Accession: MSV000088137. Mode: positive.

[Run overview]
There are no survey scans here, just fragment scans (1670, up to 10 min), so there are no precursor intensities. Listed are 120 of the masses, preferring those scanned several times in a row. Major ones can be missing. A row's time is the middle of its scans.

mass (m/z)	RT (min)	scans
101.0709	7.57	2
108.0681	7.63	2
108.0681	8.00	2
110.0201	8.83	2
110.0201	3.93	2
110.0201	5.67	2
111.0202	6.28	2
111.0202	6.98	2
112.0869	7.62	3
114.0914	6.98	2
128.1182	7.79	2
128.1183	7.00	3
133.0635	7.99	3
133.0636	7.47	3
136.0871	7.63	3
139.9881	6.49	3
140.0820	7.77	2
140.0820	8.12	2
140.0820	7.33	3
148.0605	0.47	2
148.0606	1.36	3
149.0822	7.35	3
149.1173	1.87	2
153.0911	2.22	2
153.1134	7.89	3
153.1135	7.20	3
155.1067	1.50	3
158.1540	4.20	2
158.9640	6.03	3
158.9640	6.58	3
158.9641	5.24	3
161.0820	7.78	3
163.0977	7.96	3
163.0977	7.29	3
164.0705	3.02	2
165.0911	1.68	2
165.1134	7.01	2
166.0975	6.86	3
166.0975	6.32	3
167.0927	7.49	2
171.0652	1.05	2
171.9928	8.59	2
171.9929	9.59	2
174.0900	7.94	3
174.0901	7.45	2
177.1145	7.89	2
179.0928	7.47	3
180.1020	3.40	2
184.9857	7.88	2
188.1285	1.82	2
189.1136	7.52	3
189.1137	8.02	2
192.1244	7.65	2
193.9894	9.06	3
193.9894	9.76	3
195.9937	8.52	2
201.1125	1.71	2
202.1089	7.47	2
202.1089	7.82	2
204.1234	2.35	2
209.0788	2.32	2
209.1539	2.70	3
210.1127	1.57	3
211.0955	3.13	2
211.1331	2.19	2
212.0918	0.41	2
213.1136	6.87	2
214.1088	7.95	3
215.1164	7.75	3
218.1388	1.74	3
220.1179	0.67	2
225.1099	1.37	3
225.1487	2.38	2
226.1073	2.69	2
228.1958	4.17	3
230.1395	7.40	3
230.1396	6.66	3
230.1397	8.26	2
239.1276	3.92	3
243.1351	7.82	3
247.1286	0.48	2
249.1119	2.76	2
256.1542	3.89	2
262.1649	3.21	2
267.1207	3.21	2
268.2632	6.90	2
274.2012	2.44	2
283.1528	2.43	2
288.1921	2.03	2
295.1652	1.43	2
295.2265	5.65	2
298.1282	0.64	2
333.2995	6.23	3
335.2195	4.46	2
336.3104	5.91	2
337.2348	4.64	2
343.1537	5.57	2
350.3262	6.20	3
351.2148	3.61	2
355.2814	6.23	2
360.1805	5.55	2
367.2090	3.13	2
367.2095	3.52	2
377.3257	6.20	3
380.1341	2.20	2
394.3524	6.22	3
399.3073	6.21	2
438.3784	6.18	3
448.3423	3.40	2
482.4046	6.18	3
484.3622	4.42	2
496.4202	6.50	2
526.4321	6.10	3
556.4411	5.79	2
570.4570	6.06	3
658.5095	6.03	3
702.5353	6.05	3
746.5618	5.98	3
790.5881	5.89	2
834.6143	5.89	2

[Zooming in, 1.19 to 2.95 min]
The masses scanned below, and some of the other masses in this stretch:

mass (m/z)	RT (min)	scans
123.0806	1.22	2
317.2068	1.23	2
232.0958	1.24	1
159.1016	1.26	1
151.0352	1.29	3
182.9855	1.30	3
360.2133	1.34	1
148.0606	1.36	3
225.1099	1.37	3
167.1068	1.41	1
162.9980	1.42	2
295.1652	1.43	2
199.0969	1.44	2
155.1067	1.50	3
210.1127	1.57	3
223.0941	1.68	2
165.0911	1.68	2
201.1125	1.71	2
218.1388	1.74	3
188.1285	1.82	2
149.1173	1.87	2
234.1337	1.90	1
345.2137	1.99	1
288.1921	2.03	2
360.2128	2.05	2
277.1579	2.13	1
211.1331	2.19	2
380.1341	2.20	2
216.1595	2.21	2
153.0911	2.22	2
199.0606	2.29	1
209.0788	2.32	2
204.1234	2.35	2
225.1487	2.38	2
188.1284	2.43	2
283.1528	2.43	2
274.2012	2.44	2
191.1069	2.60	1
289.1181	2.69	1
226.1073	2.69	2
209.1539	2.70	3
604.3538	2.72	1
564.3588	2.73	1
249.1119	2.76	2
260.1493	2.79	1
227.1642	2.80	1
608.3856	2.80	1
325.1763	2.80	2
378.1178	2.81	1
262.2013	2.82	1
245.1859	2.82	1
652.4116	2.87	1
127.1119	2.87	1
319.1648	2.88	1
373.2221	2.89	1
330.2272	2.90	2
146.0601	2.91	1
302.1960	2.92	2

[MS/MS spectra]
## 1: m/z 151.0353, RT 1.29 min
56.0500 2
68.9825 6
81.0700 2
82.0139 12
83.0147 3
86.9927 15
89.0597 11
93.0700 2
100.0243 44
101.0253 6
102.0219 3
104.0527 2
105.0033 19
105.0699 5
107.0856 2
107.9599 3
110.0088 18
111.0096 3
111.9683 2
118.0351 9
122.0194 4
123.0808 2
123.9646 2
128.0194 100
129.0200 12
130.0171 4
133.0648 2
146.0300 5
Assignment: Likely magnesium adduct ion: MgC5H7N2O2+.

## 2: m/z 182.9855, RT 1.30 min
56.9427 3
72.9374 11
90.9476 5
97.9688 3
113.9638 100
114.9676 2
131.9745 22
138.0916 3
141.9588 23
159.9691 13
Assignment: Reads as inorganic or metal-containing ion.

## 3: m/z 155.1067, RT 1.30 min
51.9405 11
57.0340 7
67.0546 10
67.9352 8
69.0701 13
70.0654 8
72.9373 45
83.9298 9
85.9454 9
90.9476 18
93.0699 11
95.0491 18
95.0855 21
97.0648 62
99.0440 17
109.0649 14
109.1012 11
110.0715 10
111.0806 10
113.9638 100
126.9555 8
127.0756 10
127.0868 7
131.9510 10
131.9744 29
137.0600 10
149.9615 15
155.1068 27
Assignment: Losses from the precursor: CH2O2 to 109.1012, C2H6O to 109.0649, C4H8 to 99.0440, C2H4O2 to 95.0855. Ion C9H15O2+, likely [M+H]+ of C9H14O2; structure open.

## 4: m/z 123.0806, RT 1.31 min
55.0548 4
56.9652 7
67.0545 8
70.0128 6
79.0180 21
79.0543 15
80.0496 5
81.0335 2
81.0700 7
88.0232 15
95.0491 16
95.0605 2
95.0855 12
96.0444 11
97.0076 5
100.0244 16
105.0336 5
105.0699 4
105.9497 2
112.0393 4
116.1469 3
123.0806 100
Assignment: Losses from the precursor: H2O to 105.0699, CO to 95.0855, C2H4 to 95.0491, C2H2O to 81.0700. Fragments: 95.0855 C7H11+, 95.0491 C6H7O+, 81.0700 C6H9+, 79.0543 C6H7+, 79.0180 C5H3O+, 67.0545 C5H7+. Ion C8H11O+, likely [M+H]+ of C8H10O; structure open.
Chance of each structure for C8H10O [M+H]+:
1-Phenylethanol, CC(O)c1ccccc1: 12%
2-Phenylethanol, OCCc1ccccc1: 5%
2-Methylbenzyl alcohol, Cc1ccccc1CO: 5%
something else: 78%

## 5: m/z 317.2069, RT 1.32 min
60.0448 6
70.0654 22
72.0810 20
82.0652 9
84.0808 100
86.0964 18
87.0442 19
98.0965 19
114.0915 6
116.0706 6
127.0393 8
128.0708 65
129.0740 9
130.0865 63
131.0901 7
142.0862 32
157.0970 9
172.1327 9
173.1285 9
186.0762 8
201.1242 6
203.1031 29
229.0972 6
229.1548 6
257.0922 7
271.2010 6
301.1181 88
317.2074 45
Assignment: Ion C15H29N2O5+, likely [M+H]+ of C15H28N2O5; structure open.

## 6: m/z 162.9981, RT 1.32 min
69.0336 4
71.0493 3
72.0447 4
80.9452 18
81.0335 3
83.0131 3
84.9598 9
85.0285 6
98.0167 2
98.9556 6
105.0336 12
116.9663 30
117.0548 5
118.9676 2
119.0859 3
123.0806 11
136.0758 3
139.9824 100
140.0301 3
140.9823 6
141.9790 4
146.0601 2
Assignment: Reads as inorganic or metal-containing ion.

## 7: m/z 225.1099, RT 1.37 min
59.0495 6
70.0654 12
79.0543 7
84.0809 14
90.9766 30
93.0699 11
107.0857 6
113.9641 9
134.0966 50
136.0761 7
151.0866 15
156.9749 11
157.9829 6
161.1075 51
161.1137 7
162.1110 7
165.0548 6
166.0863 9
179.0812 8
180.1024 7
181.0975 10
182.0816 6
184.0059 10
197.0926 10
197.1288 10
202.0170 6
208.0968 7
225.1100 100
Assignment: Small ions: 161.1075 C10H13N2+, 151.0866 C8H11N2O+, 134.0966 C9H12N+, 84.0809 C5H10N+, 70.0654 C4H8N+. Often a marker: 84.0809 (lysine or pipecolate immonium), 70.0654 (proline immonium); isomers are possible. No formula scored well. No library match.

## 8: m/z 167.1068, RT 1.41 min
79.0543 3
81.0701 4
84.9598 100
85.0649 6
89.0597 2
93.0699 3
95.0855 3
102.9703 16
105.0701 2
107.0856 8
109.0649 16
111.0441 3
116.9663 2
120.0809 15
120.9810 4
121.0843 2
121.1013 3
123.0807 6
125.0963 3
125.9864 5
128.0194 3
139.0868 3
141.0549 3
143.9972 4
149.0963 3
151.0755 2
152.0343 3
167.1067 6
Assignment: Small ions: 123.0807 C8H11O+, 120.0809 C8H10N+, 109.0649 C7H9O+, 107.0856 C8H11+, 85.0649 C5H9O+. No formula scored well. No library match.

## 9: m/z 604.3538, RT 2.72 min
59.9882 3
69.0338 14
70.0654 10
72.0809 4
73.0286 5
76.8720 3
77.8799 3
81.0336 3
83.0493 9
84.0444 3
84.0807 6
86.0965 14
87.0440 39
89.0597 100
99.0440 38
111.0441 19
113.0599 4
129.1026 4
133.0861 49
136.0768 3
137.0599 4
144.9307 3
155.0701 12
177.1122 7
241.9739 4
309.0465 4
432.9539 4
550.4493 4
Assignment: Ion C26H54NO14+, likely [M+NH4]+ of C26H50O14; structure open.
Chance of each structure for C26H50O14 [M+NH4]+:
OCCOCCOCCOCCOCCOC1COC2C(OCCOCCOCCOCCOCCO)COC12 (in silico): 11%
OCCOCCOCCOCCOCCOCCOC1COC2C(OCCOCCOCCOCCO)COC12 (in silico): 4%
something else: 85%

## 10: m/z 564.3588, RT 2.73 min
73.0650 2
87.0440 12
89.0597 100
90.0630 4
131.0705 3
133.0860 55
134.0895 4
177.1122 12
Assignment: Tentative: dodecaethylene glycol (C24H50O13, [M+NH4]+), OCCOCCOCCOCCOCCOCCOCCOCCOCCOCCOCCOCCO, or a close isomer.

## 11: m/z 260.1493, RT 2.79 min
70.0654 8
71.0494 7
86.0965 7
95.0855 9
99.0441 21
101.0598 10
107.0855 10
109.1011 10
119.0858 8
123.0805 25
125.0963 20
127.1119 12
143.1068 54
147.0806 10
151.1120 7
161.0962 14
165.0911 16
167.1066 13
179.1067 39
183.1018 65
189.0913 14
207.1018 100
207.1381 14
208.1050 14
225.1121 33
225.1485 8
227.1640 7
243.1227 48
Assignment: Composition C12H22NO5+; not identified further.

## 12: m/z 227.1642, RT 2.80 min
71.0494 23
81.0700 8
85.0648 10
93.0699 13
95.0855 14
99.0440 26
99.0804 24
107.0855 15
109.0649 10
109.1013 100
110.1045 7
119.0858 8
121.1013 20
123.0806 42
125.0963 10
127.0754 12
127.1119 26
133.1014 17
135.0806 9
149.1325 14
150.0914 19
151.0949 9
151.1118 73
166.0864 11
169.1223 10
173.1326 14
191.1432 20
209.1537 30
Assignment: Assigned product ions: 151.1118 C10H15O+, 109.1013 C8H13+. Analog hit: 7-methylidene-10-oxo-4-propan-2-ylundec-5-enoic acid | C=C(C=CC(CCC(=O)O)C(C)C)CCC(C)=O | [M+H]+ | delta -26.0157 | -C2H2. Ion C13H23O3+, neutral C13H22O3. The link is tentative.

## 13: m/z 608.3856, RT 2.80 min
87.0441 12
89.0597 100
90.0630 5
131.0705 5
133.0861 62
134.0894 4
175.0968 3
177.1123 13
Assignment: Tentative: HO-PEG13-OH (C26H54O14, [M+NH4]+), OCCOCCOCCOCCOCCOCCOCCOCCOCCOCCOCCOCCOCCO, or a close isomer.

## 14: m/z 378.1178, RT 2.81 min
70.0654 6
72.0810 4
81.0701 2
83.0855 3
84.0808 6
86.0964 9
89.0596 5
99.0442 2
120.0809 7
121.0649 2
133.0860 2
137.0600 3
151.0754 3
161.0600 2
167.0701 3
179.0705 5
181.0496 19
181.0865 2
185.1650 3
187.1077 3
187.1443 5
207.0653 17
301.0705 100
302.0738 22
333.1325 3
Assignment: Ion C18H20NO8+, likely [M+NH4]+ of C18H16O8; structure open.

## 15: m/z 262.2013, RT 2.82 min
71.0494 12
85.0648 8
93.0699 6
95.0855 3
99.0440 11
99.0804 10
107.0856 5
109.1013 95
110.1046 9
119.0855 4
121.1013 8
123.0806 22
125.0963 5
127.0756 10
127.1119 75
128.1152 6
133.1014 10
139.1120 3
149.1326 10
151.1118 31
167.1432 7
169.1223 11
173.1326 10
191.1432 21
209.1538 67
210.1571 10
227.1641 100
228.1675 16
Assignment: Ion C13H28NO4+, likely [M+NH4]+ of C13H24O4; structure open.
Chance of each structure for C13H24O4 [M+NH4]+:
CC(=O)CCC(O)C1(C)CCC(C(C)(C)O)O1: 11%
something else: 89%

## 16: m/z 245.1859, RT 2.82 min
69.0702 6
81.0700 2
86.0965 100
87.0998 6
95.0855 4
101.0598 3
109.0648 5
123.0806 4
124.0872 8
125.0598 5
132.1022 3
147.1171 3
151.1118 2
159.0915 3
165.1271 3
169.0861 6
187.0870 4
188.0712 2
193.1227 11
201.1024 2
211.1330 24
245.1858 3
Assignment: Ion C12H25N2O3+, likely [M+H]+ of C12H24N2O3; structure open.
Chance of each structure for C12H24N2O3 [M+H]+:
Leucylleucine, CC(C)CC(N)C(=O)NC(CC(C)C)C(=O)O: 8%
H-Leu-Ile-OH, CCC(C)C(NC(=O)C(N)CC(C)C)C(=O)O: 7%
Isoleucylisoleucine, CCC(C)C(N)C(=O)NC(C(=O)O)C(C)CC: 4%
something else: 81%

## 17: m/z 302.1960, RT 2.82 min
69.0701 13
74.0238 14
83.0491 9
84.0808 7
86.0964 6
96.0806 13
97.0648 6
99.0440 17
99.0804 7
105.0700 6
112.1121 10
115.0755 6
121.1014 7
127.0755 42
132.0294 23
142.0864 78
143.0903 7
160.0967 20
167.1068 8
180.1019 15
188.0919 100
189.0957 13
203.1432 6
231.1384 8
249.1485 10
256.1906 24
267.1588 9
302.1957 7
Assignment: Ion C15H28NO5+, likely [M+H]+ of C15H27NO5; structure open.

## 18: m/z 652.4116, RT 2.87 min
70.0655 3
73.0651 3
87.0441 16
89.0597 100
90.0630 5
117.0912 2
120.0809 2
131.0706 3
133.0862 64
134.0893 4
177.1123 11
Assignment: Tentative: HO-PEG14-OH (C28H58O15, [M+NH4]+), C(COCCOCCOCCOCCO)OCCOCCOCCOCCOCCOCCOCCOCCOCCO, or a close isomer.

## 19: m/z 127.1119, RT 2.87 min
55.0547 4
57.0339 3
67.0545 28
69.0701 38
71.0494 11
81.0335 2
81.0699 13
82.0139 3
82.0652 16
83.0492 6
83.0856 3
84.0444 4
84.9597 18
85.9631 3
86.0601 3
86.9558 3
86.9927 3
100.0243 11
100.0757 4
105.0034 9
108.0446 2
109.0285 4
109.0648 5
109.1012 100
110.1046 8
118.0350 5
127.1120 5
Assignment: Composition C8H15O+; not identified further.
Chance of each structure for C8H14O [M+H]+:
sulcatone, CC(=O)CCC=C(C)C: 32%
5-Octen-2-one, CCC=CCCC(C)=O: 5%
5-Methyl-5-hepten-2-one, CC=C(C)CCC(C)=O: 5%
something else: 58%

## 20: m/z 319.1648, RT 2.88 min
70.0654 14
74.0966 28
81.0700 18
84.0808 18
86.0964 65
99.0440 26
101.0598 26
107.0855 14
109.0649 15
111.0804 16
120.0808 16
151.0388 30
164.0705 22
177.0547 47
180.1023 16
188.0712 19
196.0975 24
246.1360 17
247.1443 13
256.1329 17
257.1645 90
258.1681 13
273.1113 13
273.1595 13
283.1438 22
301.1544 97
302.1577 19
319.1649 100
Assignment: Ion C17H23N2O4+, likely [M+H]+ of C17H22N2O4; structure open.

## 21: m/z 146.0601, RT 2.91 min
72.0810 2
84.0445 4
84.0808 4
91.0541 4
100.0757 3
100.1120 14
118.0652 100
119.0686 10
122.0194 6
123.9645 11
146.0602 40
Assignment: Composition C9H8NO+; not identified further.

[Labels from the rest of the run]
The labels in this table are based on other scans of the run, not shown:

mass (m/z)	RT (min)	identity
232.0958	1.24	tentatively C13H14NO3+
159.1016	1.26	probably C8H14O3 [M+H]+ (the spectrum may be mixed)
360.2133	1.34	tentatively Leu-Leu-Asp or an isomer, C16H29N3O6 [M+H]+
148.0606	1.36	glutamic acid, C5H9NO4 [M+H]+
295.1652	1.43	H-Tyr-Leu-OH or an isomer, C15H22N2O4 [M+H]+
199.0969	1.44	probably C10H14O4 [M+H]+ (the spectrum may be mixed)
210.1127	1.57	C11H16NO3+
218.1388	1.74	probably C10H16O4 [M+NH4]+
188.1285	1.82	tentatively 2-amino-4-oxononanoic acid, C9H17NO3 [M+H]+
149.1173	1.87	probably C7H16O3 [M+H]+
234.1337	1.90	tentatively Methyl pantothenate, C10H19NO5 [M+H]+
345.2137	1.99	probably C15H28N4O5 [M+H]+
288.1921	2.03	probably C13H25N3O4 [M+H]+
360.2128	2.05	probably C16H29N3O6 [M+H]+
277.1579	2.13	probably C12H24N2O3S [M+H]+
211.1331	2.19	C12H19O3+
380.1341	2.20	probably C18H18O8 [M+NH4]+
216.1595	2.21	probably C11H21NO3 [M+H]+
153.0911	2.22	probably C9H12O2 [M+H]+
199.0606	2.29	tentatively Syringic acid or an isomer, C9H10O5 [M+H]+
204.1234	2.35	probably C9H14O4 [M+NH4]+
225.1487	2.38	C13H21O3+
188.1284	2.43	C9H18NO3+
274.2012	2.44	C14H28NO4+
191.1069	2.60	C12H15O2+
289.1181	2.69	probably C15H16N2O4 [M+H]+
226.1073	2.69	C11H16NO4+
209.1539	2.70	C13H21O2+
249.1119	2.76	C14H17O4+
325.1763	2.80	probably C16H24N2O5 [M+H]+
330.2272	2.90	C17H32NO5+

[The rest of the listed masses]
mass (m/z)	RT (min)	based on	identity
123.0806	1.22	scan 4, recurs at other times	probably C8H10O [M+H]+ (perhaps background, or a peak's tail)
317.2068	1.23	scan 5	probably C15H28N2O5 [M+H]+
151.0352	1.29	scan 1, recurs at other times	probably a magnesium adduct ion (perhaps background, or a peak's tail)
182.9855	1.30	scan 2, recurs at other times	probably an inorganic or metal-containing ion (perhaps background, or a peak's tail)
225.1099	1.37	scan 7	unknown
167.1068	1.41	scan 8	unknown
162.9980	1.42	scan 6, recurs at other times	probably an inorganic or metal-containing ion (perhaps background, or a peak's tail)
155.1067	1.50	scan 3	probably C9H14O2 [M+H]+
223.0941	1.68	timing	probably [M+Na]+ of the molecule that gives 218.1388 (C10H16O4)
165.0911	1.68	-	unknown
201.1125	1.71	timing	probably [M+H]+ of the molecule that gives 218.1388 (C10H16O4)
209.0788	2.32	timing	probably [M+Na]+ of the molecule that gives 204.1234 (C9H14O4)
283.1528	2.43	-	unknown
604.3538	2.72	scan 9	probably C26H50O14 [M+NH4]+
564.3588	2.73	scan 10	tentatively dodecaethylene glycol or an isomer, C24H50O13 [M+NH4]+, usually a lab contaminant
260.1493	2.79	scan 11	C12H22NO5+
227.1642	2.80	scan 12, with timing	probably [M+H-H2O]+ of the molecule that gives 262.2013 (C13H24O4)
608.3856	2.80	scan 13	tentatively HO-PEG13-OH or an isomer, C26H54O14 [M+NH4]+, usually a lab contaminant
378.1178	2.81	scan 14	probably C18H16O8 [M+NH4]+
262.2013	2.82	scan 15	probably C13H24O4 [M+NH4]+
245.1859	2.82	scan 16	probably C12H24N2O3 [M+H]+
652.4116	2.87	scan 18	tentatively HO-PEG14-OH or an isomer, C28H58O15 [M+NH4]+, usually a lab contaminant
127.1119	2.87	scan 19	C8H15O+
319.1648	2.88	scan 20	probably C17H22N2O4 [M+H]+
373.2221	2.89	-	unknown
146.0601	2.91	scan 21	C9H8NO+
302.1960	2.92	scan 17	probably C15H27NO5 [M+H]+

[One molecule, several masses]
- At 1.74 min, 3 masses probably come from one molecule, C10H16O4: 218.1388 [M+NH4]+, 201.1125 [M+H]+ and 223.0941 [M+Na]+.
- At 2.35 min, 2 masses probably come from one molecule, C9H14O4: 204.1234 [M+NH4]+ and 209.0788 [M+Na]+.
- At 2.82 min, 2 masses probably come from one molecule, C13H24O4: 262.2013 [M+NH4]+ and 227.1642 [M+H-H2O]+.